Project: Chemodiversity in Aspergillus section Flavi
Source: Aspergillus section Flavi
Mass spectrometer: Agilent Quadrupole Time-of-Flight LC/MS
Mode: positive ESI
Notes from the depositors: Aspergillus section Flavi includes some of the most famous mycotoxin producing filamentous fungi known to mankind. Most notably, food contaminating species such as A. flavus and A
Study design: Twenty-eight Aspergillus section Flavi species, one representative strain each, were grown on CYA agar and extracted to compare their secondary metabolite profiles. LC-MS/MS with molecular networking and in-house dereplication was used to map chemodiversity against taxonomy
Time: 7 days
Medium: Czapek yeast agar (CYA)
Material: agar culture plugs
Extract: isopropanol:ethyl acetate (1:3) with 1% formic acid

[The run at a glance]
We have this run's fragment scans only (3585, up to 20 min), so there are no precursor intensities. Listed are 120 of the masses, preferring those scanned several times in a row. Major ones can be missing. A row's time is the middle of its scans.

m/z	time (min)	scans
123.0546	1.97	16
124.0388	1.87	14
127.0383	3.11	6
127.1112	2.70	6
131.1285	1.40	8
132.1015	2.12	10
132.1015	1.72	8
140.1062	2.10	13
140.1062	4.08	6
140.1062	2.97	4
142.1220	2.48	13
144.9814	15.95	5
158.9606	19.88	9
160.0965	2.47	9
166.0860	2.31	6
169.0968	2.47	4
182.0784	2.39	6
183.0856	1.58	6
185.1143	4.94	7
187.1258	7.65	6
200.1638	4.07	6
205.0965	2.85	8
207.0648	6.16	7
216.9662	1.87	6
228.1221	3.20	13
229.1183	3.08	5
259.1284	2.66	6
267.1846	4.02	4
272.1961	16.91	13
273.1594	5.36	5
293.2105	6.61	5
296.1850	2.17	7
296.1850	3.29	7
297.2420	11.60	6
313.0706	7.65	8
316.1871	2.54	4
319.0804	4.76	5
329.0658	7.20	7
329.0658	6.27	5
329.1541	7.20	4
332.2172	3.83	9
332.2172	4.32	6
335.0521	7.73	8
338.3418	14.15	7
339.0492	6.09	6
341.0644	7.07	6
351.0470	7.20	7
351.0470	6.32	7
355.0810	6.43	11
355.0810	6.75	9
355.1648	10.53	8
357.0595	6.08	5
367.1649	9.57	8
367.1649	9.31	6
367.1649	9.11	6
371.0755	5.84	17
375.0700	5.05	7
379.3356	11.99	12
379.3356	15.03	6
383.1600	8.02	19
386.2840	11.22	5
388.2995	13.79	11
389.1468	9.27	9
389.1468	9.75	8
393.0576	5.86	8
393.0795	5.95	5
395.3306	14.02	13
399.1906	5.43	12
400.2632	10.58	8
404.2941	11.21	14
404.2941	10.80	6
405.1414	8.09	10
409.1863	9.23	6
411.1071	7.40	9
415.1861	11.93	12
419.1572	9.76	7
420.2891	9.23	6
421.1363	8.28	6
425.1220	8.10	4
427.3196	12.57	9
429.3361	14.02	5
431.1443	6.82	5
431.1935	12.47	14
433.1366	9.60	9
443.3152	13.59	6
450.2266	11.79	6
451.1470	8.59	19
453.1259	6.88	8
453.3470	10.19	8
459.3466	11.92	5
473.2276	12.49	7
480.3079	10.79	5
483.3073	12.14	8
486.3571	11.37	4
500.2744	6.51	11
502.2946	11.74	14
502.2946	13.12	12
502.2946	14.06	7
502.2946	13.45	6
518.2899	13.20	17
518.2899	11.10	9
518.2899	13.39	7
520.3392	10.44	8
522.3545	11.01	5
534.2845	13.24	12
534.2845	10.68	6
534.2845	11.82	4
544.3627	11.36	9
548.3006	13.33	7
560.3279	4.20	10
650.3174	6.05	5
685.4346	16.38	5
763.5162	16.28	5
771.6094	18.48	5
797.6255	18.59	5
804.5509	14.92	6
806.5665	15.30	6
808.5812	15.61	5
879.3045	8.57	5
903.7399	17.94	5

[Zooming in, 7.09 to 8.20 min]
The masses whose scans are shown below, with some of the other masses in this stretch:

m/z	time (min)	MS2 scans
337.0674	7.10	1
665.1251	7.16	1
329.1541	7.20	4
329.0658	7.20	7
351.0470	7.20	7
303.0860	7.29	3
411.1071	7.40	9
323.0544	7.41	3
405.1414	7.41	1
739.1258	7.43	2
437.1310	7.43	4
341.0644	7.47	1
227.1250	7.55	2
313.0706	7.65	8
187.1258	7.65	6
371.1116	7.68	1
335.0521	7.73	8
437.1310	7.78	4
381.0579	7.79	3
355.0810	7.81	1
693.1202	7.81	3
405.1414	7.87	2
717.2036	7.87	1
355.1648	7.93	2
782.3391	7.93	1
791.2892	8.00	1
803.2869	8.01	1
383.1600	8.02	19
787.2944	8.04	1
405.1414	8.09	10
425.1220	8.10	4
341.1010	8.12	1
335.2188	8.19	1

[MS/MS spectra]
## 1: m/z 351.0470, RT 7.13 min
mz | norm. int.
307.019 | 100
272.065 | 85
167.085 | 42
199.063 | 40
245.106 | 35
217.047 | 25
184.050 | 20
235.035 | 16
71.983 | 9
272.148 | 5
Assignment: [M+Na]+ of C17H12O7; best candidate, uncertain: aflatoxin G1, COc1cc2c(c3oc(=O)c4c(c13)CCOC4=O)C1C=COC1O2.
Possible structures for C17H12O7 [M+Na]+ (probability): 57% aflatoxin G1, COc1cc2c(c3oc(=O)c4c(c13)CCOC4=O)C1C=COC1O2; 43% other
Fragment ions: m/z 167.085 C13H11+; m/z 235.035 C13H8NaO3+; m/z 272.065 C15H12O5+•; m/z 307.019 C15H8NaO6+ (loss of C2H4O)

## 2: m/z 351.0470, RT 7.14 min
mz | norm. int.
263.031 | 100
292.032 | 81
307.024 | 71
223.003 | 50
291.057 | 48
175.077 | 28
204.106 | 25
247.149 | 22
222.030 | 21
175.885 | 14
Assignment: [M+Na]+ of C17H12O7; best candidate, uncertain: aflatoxin G1, COc1cc2c(c3oc(=O)c4c(c13)CCOC4=O)C1C=COC1O2.
Possible structures for C17H12O7 [M+Na]+ (probability): 52% aflatoxin G1, COc1cc2c(c3oc(=O)c4c(c13)CCOC4=O)C1C=COC1O2; 48% other
Fragment ions: m/z 292.032 C15H9NaO5+•

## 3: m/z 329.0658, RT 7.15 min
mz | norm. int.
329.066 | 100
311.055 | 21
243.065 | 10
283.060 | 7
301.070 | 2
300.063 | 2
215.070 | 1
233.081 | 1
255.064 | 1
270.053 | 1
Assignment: Elutes with scan 1, and together they fit one molecule, C17H12O7, as [M+Na]+ there and [M+H]+ here. So this ion is probably C17H13O7+.
Possible structures for C17H12O7 [M+H]+ (probability): 22% aflatoxin G1, COc1cc2c(c3oc(=O)c4c(c13)CCOC4=O)C1C=COC1O2; 21% Aflatoxin M1, COc1cc2c(c3oc(=O)c4c(c13)CCC4=O)C1(O)C=COC1O2; 16% Aflatoxin Q1, COc1cc2c(c3oc(=O)c4c(c13)C(O)CC4=O)C1C=COC1O2; 5% Aflatoxin B1 exo-8,9-epoxide, COc1cc2c(c3oc(=O)c4c(c13)CCC4=O)C1C(O2)OC2OC21; 36% other
Fragment ions: m/z 215.070 C13H11O3+; m/z 243.065 C14H11O4+ (loss of C3H2O3); m/z 255.064 C15H11O4+ (loss of C2H2O3); m/z 283.060 C16H11O5+ (loss of CH2O2); m/z 301.070 C16H13O6+ (loss of CO); m/z 311.055 C17H11O6+ (loss of H2O); m/z 329.066 C17H13O7+ (precursor)

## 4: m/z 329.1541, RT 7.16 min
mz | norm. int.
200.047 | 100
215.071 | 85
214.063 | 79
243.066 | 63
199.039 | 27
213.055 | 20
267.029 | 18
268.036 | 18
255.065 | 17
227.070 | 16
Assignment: No annotation.

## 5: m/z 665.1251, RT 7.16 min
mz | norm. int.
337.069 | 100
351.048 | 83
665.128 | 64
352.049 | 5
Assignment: Formula candidates: C34H26NaO13+, score 0.16.

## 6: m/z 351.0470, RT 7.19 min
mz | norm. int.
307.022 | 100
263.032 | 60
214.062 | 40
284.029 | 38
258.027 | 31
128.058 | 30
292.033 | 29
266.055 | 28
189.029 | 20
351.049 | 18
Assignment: Best ion formula, uncertain: C17H12NaO7+.
Fragment ions: m/z 214.062 C13H10O3+•; m/z 266.055 C14H11NaO4+•; m/z 292.033 C15H9NaO5+•; m/z 351.049 C17H12NaO7+ (precursor)

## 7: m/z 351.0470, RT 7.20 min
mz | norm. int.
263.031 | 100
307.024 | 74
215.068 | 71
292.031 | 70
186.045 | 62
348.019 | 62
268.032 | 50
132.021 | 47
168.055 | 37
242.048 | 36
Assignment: Composition C17H12NaO7+; not identified further.
Possible structures for C17H12O7 [M+Na]+ (probability): 43% aflatoxin G1, COc1cc2c(c3oc(=O)c4c(c13)CCOC4=O)C1C=COC1O2; 6% Aflatoxin B1 exo-8,9-epoxide, COc1cc2c(c3oc(=O)c4c(c13)CCC4=O)C1C(O2)OC2OC21; 4% 2-(5,7-dihydroxy-4-oxo-2-phenylchromen-6-yl)oxyacetic acid, O=C(O)COc1c(O)cc2oc(-c3ccccc3)cc(=O)c2c1O; 47% other
Fragment ions: m/z 168.055 C12H8O+•; m/z 263.031 C14H8NaO4+ (loss of C3H4O3); m/z 268.032 C13H9NaO5+•

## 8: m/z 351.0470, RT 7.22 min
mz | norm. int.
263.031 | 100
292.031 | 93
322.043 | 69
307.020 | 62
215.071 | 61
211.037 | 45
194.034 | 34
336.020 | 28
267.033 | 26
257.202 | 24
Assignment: [M+Na]+ of C17H12O7, probably aflatoxin G1, COc1cc2c(c3oc(=O)c4c(c13)CCOC4=O)C1C=COC1O2. Class: Coumarins and derivatives.
Possible structures for C17H12O7 [M+Na]+ (probability): 79% aflatoxin G1, COc1cc2c(c3oc(=O)c4c(c13)CCOC4=O)C1C=COC1O2; 21% other
Fragment ions: m/z 194.034 C11H7NaO2+•; m/z 215.071 C13H11O3+; m/z 307.020 C15H8NaO6+ (loss of C2H4O); m/z 322.043 C16H11NaO6+•

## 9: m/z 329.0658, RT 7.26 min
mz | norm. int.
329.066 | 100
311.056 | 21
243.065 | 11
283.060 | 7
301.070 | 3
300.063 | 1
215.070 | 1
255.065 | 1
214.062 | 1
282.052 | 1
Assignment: Comes out with scan 8, and the two masses fit one molecule, C17H12O7, as [M+Na]+ there and [M+H]+ here. That would make the ion C17H13O7+.
Possible structures for C17H12O7 [M+H]+ (probability): 22% aflatoxin G1, COc1cc2c(c3oc(=O)c4c(c13)CCOC4=O)C1C=COC1O2; 21% Aflatoxin M1, COc1cc2c(c3oc(=O)c4c(c13)CCC4=O)C1(O)C=COC1O2; 16% Aflatoxin Q1, COc1cc2c(c3oc(=O)c4c(c13)C(O)CC4=O)C1C=COC1O2; 5% Aflatoxin B1 exo-8,9-epoxide, COc1cc2c(c3oc(=O)c4c(c13)CCC4=O)C1C(O2)OC2OC21; 36% other
Fragment ions: m/z 215.070 C13H11O3+; m/z 243.065 C14H11O4+ (loss of C3H2O3); m/z 255.065 C15H11O4+ (loss of C2H2O3); m/z 283.060 C16H11O5+ (loss of CH2O2); m/z 301.070 C16H13O6+ (loss of CO); m/z 311.056 C17H11O6+ (loss of H2O); m/z 329.066 C17H13O7+ (precursor)

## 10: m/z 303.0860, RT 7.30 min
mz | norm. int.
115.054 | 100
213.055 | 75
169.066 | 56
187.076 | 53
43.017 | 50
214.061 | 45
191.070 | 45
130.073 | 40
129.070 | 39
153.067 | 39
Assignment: Ion C16H15O6+, likely [M+H]+ of C16H14O6; structure open.
Possible structures for C16H14O6 [M+H]+ (probability): 40% Nanaomycin A, CC1OC(CC(=O)O)CC2=C1C(=O)c1c(O)cccc1C2=O; 60% other
Fragment ions: m/z 43.017 C2H3O+; m/z 115.054 C9H7+; m/z 129.070 C10H9+; m/z 187.076 C12H11O2+; m/z 191.070 C11H11O3+; m/z 213.055 C13H9O3+ (loss of C3H6O3); m/z 214.061 C13H10O3+•

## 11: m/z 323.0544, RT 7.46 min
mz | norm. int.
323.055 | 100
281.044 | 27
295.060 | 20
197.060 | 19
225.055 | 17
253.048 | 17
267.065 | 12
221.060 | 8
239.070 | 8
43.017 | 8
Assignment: Composition C18H11O6+; not identified further.
Fragment ions: m/z 43.017 C2H3O+; m/z 221.060 C15H9O2+; m/z 225.055 C14H9O3+ (loss of C4H2O3); m/z 239.070 C15H11O3+ (loss of C3O3); m/z 253.048 C15H9O4+ (loss of C3H2O2); m/z 267.065 C16H11O4+ (loss of C2O2); m/z 281.044 C16H9O5+ (loss of C2H2O); m/z 295.060 C17H11O5+ (loss of CO); m/z 323.055 C18H11O6+ (precursor)

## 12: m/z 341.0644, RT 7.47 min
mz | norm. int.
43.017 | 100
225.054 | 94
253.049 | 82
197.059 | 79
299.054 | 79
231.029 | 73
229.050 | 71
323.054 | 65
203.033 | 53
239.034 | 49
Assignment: Composition C18H13O7+; not identified further.
Fragment ions: m/z 43.017 C2H3O+; m/z 197.059 C13H9O2+; m/z 203.033 C11H7O4+; m/z 225.054 C14H9O3+; m/z 229.050 C13H9O4+; m/z 231.029 C12H7O5+; m/z 253.049 C15H9O4+ (loss of C3H4O3); m/z 299.054 C16H11O6+ (loss of C2H2O); m/z 323.054 C18H11O6+ (loss of H2O)

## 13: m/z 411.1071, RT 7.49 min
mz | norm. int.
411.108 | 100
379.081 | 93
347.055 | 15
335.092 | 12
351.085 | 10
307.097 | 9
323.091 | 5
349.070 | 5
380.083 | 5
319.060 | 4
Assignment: Ion C22H19O8+, likely [M+H]+ of C22H18O8; structure open.
Fragment ions: m/z 307.097 C19H15O4+; m/z 323.091 C19H15O5+ (loss of C3H4O3); m/z 335.092 C20H15O5+ (loss of C2H4O3); m/z 347.055 C20H11O6+; m/z 349.070 C20H13O6+ (loss of C2H6O2); m/z 351.085 C20H15O6+ (loss of C2H4O2); m/z 379.081 C21H15O7+ (loss of CH4O); m/z 411.108 C22H19O8+ (precursor)

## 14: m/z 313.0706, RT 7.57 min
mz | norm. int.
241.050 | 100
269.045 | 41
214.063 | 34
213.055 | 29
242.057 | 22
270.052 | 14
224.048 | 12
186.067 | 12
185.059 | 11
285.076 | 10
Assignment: Aflatoxin b1, C17H12O6, [M+H]+, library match (level 2). SMILES COc1cc2c(c3oc(=O)c4c(c13)CCC4=O)C1C=COC1O2. (Coumarins and derivatives).
Fragment ions: m/z 185.059 C12H9O2+; m/z 186.067 C12H10O2+•; m/z 213.055 C13H9O3+; m/z 214.063 C13H10O3+•; m/z 224.048 C14H8O3+•; m/z 241.050 C14H9O4+ (loss of C3H4O2); m/z 242.057 C14H10O4+•; m/z 269.045 C15H9O5+ (loss of C2H4O); m/z 270.052 C15H10O5+•; m/z 285.076 C16H13O5+ (loss of CO)

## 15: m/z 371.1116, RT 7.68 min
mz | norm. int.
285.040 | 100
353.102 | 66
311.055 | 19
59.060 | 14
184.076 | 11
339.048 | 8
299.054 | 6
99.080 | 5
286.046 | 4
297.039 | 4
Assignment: Ion C20H19O7+, likely [M+H]+ of C20H18O7; structure open. Class: Anthracenes.
Possible structures for C20H18O7 [M+H]+ (probability): 35% Norsolorinic acid, CCCCCC(=O)c1c(O)cc2c(c1O)C(=O)c1c(O)cc(O)cc1C2=O; 11% 5'-epi-averufanin, CC1CCCC(c2c(O)cc3c(c2O)C(=O)c2c(O)cc(O)cc2C3=O)O1; 4% CC(O)CCC1COc2cc3c(c(O)c21)C(=O)c1c(O)cc(O)cc1C3=O; 50% other
Fragment ions: m/z 99.080 C6H11O+; m/z 285.040 C15H9O6+ (loss of C5H10O); m/z 299.054 C16H11O6+ (loss of C4H8O); m/z 311.055 C17H11O6+ (loss of C3H8O); m/z 353.102 C20H17O6+ (loss of H2O)

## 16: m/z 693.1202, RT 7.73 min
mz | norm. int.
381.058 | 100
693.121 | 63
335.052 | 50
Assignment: Formula candidates: C35H26NaO14+, score 0.08.

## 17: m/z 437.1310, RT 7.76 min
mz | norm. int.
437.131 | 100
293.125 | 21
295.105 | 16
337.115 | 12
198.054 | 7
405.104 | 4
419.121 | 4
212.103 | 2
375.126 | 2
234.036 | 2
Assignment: Composition C21H22N2NaO7+; not identified further. Another ion of the same compound would help confirm this.
Fragment ions: m/z 198.054 C12H8NO2+; m/z 212.103 C12H15NNaO+; m/z 234.036 C9H9NNaO5+; m/z 293.125 C16H18N2NaO2+; m/z 405.104 C20H18N2NaO6+ (loss of CH4O); m/z 419.121 C21H20N2NaO6+ (loss of H2O); m/z 437.131 C21H22N2NaO7+ (precursor)

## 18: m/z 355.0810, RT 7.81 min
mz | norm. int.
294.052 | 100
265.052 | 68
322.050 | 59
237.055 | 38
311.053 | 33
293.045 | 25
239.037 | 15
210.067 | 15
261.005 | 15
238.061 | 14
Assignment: Ion C19H15O7+, likely [M+H]+ of C19H14O7; structure open.
Fragment ions: m/z 210.067 C14H10O2+•; m/z 237.055 C15H9O3+; m/z 293.045 C17H9O5+ (loss of C2H6O2); m/z 294.052 C17H10O5+•; m/z 311.053 C17H11O6+ (loss of C2H4O)

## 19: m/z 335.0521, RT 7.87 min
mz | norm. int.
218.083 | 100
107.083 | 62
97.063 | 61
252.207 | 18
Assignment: Best ion formula, uncertain: C17H12NaO6+.

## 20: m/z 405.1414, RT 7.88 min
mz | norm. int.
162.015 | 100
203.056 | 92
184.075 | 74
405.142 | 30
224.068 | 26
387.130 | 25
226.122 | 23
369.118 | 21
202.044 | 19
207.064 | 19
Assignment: Formula candidates: C21H22N2NaO5+, score 0.67. Top candidate: [M+Na]+ of C21H22N2O5. Under C21H22N2NaO5+: assigned product ions: 387.130 C21H20N2NaO4+, 226.122 C15H16NO+, 224.068 C12H11NNaO2+, 207.064 C11H11O4+, 203.056 C12H8N2Na+, 162.015 C6H5NNaO3+. Precursor loses H2O to 387.130.

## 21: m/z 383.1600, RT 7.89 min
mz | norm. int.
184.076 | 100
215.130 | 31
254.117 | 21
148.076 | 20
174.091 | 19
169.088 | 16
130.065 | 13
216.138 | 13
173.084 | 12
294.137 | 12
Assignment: Level 4: C21H23N2O5+.
Fragment ions: m/z 130.065 C9H8N+; m/z 148.076 C9H10NO+; m/z 169.088 C12H11N+•; m/z 173.084 C11H11NO+•; m/z 174.091 C11H12NO+; m/z 184.076 C12H10NO+; m/z 215.130 C14H17NO+•; m/z 216.138 C14H18NO+; m/z 254.117 C16H16NO2+; m/z 294.137 C18H18N2O2+•

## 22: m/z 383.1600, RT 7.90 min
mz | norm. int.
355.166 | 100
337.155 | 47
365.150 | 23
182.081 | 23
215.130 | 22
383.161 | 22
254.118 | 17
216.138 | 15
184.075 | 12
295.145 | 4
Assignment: Ion C21H23N2O5+, likely [M+H]+ of C21H22N2O5; structure open.
Fragment ions: m/z 182.081 C9H12NO3+; m/z 184.075 C12H10NO+; m/z 215.130 C14H17NO+•; m/z 216.138 C14H18NO+; m/z 254.118 C16H16NO2+; m/z 337.155 C20H21N2O3+ (loss of CH2O2); m/z 355.166 C20H23N2O4+ (loss of CO); m/z 365.150 C21H21N2O4+ (loss of H2O); m/z 383.161 C21H23N2O5+ (precursor)

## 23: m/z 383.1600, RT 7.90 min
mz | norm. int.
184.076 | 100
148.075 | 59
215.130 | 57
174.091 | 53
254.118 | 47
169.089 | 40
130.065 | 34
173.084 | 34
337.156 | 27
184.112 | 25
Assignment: Formula only (level 4): ion C21H23N2O5+; adduct uncertain.
Fragment ions: m/z 130.065 C9H8N+; m/z 148.075 C9H10NO+; m/z 169.089 C12H11N+•; m/z 173.084 C11H11NO+•; m/z 174.091 C11H12NO+; m/z 184.076 C12H10NO+; m/z 184.112 C13H14N+; m/z 215.130 C14H17NO+•; m/z 254.118 C16H16NO2+; m/z 337.156 C20H21N2O3+ (loss of CH2O2)

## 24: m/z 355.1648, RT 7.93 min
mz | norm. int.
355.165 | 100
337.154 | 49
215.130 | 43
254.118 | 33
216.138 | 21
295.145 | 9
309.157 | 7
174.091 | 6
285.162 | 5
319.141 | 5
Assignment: Composition C20H23N2O4+; not identified further.
Fragment ions: m/z 174.091 C11H12NO+; m/z 215.130 C14H17NO+•; m/z 216.138 C14H18NO+; m/z 254.118 C16H16NO2+; m/z 295.145 C18H19N2O2+ (loss of C2H4O2); m/z 309.157 C19H21N2O2+ (loss of CH2O2); m/z 319.141 C20H19N2O2+ (loss of 2 H2O); m/z 337.154 C20H21N2O3+ (loss of H2O); m/z 355.165 C20H23N2O4+ (precursor)

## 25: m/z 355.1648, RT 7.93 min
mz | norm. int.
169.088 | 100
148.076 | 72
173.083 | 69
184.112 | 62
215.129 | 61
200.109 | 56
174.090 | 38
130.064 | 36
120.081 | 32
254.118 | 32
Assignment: Best ion formula, uncertain: C20H23N2O4+.
Fragment ions: m/z 120.081 C8H10N+; m/z 130.064 C9H8N+; m/z 148.076 C9H10NO+; m/z 169.088 C12H11N+•; m/z 173.083 C11H11NO+•; m/z 174.090 C11H12NO+; m/z 184.112 C13H14N+; m/z 215.129 C14H17NO+•; m/z 254.118 C16H16NO2+

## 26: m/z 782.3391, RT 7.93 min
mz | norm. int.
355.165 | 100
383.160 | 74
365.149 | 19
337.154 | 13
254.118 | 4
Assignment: Ion C42H48N5O10+, likely [2M+NH4]+ of C21H22N2O5; structure open. Another ion of the same compound would help confirm this.
Fragment ions: m/z 337.154 C20H21N2O3+; m/z 355.165 C20H23N2O4+; m/z 365.149 C21H21N2O4+

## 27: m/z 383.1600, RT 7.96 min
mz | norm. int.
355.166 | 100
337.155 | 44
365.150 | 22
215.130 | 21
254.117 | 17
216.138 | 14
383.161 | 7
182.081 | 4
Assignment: Ion C21H23N2O5+, likely [M+H]+ of C21H22N2O5; structure open.
Fragment ions: m/z 215.130 C14H17NO+•; m/z 216.138 C14H18NO+; m/z 254.117 C16H16NO2+; m/z 337.155 C20H21N2O3+ (loss of CH2O2); m/z 355.166 C20H23N2O4+ (loss of CO); m/z 365.150 C21H21N2O4+ (loss of H2O); m/z 383.161 C21H23N2O5+ (precursor)

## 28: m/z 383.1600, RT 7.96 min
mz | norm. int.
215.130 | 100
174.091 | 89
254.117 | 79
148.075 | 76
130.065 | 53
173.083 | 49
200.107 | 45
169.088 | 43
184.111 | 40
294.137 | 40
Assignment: Probably not a sample metabolite as such: calcium adduct ion, CaC17H29NO6+.

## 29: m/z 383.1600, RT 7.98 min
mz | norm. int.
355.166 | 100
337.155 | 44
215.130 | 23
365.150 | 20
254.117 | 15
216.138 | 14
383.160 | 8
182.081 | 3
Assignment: Composition C21H23N2O5+; not identified further.
Fragment ions: m/z 215.130 C14H17NO+•; m/z 216.138 C14H18NO+; m/z 254.117 C16H16NO2+; m/z 337.155 C20H21N2O3+ (loss of CH2O2); m/z 355.166 C20H23N2O4+ (loss of CO); m/z 365.150 C21H21N2O4+ (loss of H2O); m/z 383.160 C21H23N2O5+ (precursor)

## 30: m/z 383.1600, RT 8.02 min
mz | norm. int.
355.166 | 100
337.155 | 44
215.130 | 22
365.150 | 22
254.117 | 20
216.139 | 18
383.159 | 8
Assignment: Ion C21H23N2O5+, likely [M+H]+ of C21H22N2O5; structure open.
Fragment ions: m/z 215.130 C14H17NO+•; m/z 216.139 C14H18NO+; m/z 254.117 C16H16NO2+; m/z 337.155 C20H21N2O3+ (loss of CH2O2); m/z 355.166 C20H23N2O4+ (loss of CO); m/z 365.150 C21H21N2O4+ (loss of H2O); m/z 383.159 C21H23N2O5+ (precursor)

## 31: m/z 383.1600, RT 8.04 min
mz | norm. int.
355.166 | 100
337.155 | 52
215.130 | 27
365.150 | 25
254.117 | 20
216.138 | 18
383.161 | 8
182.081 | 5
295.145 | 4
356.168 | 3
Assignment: Ion C21H23N2O5+, likely [M+H]+ of C21H22N2O5; structure open.
Fragment ions: m/z 182.081 C9H12NO3+; m/z 215.130 C14H17NO+•; m/z 216.138 C14H18NO+; m/z 254.117 C16H16NO2+; m/z 337.155 C20H21N2O3+ (loss of CH2O2); m/z 355.166 C20H23N2O4+ (loss of CO); m/z 365.150 C21H21N2O4+ (loss of H2O); m/z 383.161 C21H23N2O5+ (precursor)

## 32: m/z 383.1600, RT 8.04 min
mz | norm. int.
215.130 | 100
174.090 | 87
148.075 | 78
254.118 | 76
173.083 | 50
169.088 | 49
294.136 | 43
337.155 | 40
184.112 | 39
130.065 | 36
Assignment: Probably not a sample metabolite as such: calcium adduct ion, CaC17H29NO6+.

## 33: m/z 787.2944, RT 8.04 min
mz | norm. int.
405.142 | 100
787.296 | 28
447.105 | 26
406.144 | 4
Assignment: Appears at about the same time as scan 22, and the two masses fit one molecule, C21H22N2O5, as [M+H]+ there and [2M+Na]+ here. The ion is then C42H44N4NaO10+.

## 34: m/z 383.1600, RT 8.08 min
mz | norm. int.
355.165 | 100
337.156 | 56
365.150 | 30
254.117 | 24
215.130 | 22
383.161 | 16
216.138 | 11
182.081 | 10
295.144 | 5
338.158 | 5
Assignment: Ion C21H23N2O5+, likely [M+H]+ of C21H22N2O5; structure open.
Fragment ions: m/z 182.081 C9H12NO3+; m/z 215.130 C14H17NO+•; m/z 216.138 C14H18NO+; m/z 254.117 C16H16NO2+; m/z 295.144 C18H19N2O2+ (loss of C3H4O3); m/z 337.156 C20H21N2O3+ (loss of CH2O2); m/z 355.165 C20H23N2O4+ (loss of CO); m/z 365.150 C21H21N2O4+ (loss of H2O); m/z 383.161 C21H23N2O5+ (precursor)

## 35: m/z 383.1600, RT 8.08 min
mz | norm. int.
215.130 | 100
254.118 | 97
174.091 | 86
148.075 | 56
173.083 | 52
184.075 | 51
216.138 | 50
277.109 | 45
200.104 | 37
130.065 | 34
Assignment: Probably not a sample metabolite as such: calcium adduct ion, CaC17H29NO6+.

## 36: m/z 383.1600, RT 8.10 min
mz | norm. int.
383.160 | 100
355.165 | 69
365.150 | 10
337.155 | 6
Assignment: Ion C21H23N2O5+, likely [M+H]+ of C21H22N2O5; structure open. This scan alone may not settle the call.
Possible structures for C21H22N2O5 [M+H]+ (probability): 29% 3-hydroxysperadine A, CC(O)=C1C(=O)C2C3C(Cc4cccc5c4C3(O)C(=O)N5C)C(C)(C)N2C1=O; 71% other
Fragment ions: m/z 337.155 C20H21N2O3+ (loss of CH2O2); m/z 355.165 C20H23N2O4+ (loss of CO); m/z 365.150 C21H21N2O4+ (loss of H2O); m/z 383.160 C21H23N2O5+ (precursor)

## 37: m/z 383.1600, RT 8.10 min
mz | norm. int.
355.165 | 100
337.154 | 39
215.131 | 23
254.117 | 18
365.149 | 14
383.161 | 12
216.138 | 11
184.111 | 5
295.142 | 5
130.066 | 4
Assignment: Ion C21H23N2O5+, likely [M+H]+ of C21H22N2O5; structure open.
Fragment ions: m/z 184.111 C13H14N+; m/z 215.131 C14H17NO+•; m/z 216.138 C14H18NO+; m/z 254.117 C16H16NO2+; m/z 295.142 C18H19N2O2+ (loss of C3H4O3); m/z 337.154 C20H21N2O3+ (loss of CH2O2); m/z 355.165 C20H23N2O4+ (loss of CO); m/z 365.149 C21H21N2O4+ (loss of H2O); m/z 383.161 C21H23N2O5+ (precursor)

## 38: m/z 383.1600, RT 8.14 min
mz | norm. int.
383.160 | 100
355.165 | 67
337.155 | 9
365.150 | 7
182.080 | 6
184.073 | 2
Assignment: Ion C21H23N2O5+, likely [M+H]+ of C21H22N2O5; structure open. This scan alone may not settle the call.
Possible structures for C21H22N2O5 [M+H]+ (probability): 29% 3-hydroxysperadine A, CC(O)=C1C(=O)C2C3C(Cc4cccc5c4C3(O)C(=O)N5C)C(C)(C)N2C1=O; 71% other
Fragment ions: m/z 182.080 C9H12NO3+; m/z 337.155 C20H21N2O3+ (loss of CH2O2); m/z 355.165 C20H23N2O4+ (loss of CO); m/z 365.150 C21H21N2O4+ (loss of H2O); m/z 383.160 C21H23N2O5+ (precursor)

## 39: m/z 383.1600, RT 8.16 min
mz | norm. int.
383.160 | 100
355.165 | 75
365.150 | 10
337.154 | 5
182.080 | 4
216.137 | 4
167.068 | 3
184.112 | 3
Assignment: Ion C21H23N2O5+, likely [M+H]+ of C21H22N2O5; structure open. This scan alone may not settle the call.
Possible structures for C21H22N2O5 [M+H]+ (probability): 29% 3-hydroxysperadine A, CC(O)=C1C(=O)C2C3C(Cc4cccc5c4C3(O)C(=O)N5C)C(C)(C)N2C1=O; 71% other
Fragment ions: m/z 182.080 C9H12NO3+; m/z 216.137 C14H18NO+; m/z 337.154 C20H21N2O3+ (loss of CH2O2); m/z 355.165 C20H23N2O4+ (loss of CO); m/z 365.150 C21H21N2O4+ (loss of H2O); m/z 383.160 C21H23N2O5+ (precursor)

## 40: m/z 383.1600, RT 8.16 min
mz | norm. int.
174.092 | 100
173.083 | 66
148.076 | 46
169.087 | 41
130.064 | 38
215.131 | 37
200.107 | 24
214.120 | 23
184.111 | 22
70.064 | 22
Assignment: Ion C21H23N2O5+, likely [M+H]+ of C21H22N2O5; structure open.
Possible structures for C21H22N2O5 [M+H]+ (probability): 15% COc1ccc2[nH]cc(CCN=Cc3ccc(OC)c(OC)c3C(=O)O)c2c1; 85% other
Fragment ions: m/z 70.064 C4H8N+; m/z 130.064 C9H8N+; m/z 148.076 C9H10NO+; m/z 169.087 C12H11N+•; m/z 173.083 C11H11NO+•; m/z 174.092 C11H12NO+; m/z 184.111 C13H14N+; m/z 200.107 C13H14NO+; m/z 215.131 C14H17NO+•

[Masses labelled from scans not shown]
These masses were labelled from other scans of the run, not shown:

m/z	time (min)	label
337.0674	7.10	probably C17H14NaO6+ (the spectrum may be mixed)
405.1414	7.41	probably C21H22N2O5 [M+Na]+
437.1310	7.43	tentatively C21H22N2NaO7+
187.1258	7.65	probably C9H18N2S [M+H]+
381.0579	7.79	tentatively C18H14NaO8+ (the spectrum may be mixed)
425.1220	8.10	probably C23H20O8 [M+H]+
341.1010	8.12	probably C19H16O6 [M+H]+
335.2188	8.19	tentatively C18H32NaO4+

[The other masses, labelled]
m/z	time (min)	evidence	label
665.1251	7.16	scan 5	unknown
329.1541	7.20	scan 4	unknown
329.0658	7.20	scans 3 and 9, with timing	probably [M+H]+ of the molecule that gives 351.0470 (likely aflatoxin G1)
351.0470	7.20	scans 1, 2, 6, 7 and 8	likely aflatoxin G1, C17H12O7 [M+Na]+
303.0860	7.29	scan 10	probably C16H14O6 [M+H]+
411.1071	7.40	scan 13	probably C22H18O8 [M+H]+
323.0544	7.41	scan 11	C18H11O6+
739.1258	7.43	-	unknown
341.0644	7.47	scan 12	C18H13O7+
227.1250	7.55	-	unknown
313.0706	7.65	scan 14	putatively Aflatoxin b1, C17H12O6 [M+H]+
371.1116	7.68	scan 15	probably C20H18O7 [M+H]+
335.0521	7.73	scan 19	tentatively C17H12NaO6+
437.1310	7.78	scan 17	probably C21H22N2NaO7+
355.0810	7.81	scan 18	probably C19H14O7 [M+H]+
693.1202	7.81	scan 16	unknown
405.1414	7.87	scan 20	unknown
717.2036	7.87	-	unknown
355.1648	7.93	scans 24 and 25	C20H23N2O4+
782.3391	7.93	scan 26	probably C21H22N2O5 [2M+NH4]+
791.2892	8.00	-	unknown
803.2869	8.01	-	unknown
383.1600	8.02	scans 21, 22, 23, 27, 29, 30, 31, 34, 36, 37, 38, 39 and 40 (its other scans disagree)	probably C21H22N2O5 [M+H]+
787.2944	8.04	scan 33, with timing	probably [2M+Na]+ of the molecule that gives 383.1600 (C21H22N2O5)
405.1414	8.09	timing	probably [M+Na]+ of the molecule that gives 383.1600 (C21H22N2O5)

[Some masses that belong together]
- At 7.20 min, 2 masses probably come from one molecule, likely aflatoxin G1 (C17H12O7): 351.0470 [M+Na]+ and 329.0658 [M+H]+.
- At 8.02 min, 3 masses probably come from one molecule, C21H22N2O5: 383.1600 [M+H]+, 405.1414 [M+Na]+ and 787.2944 [2M+Na]+.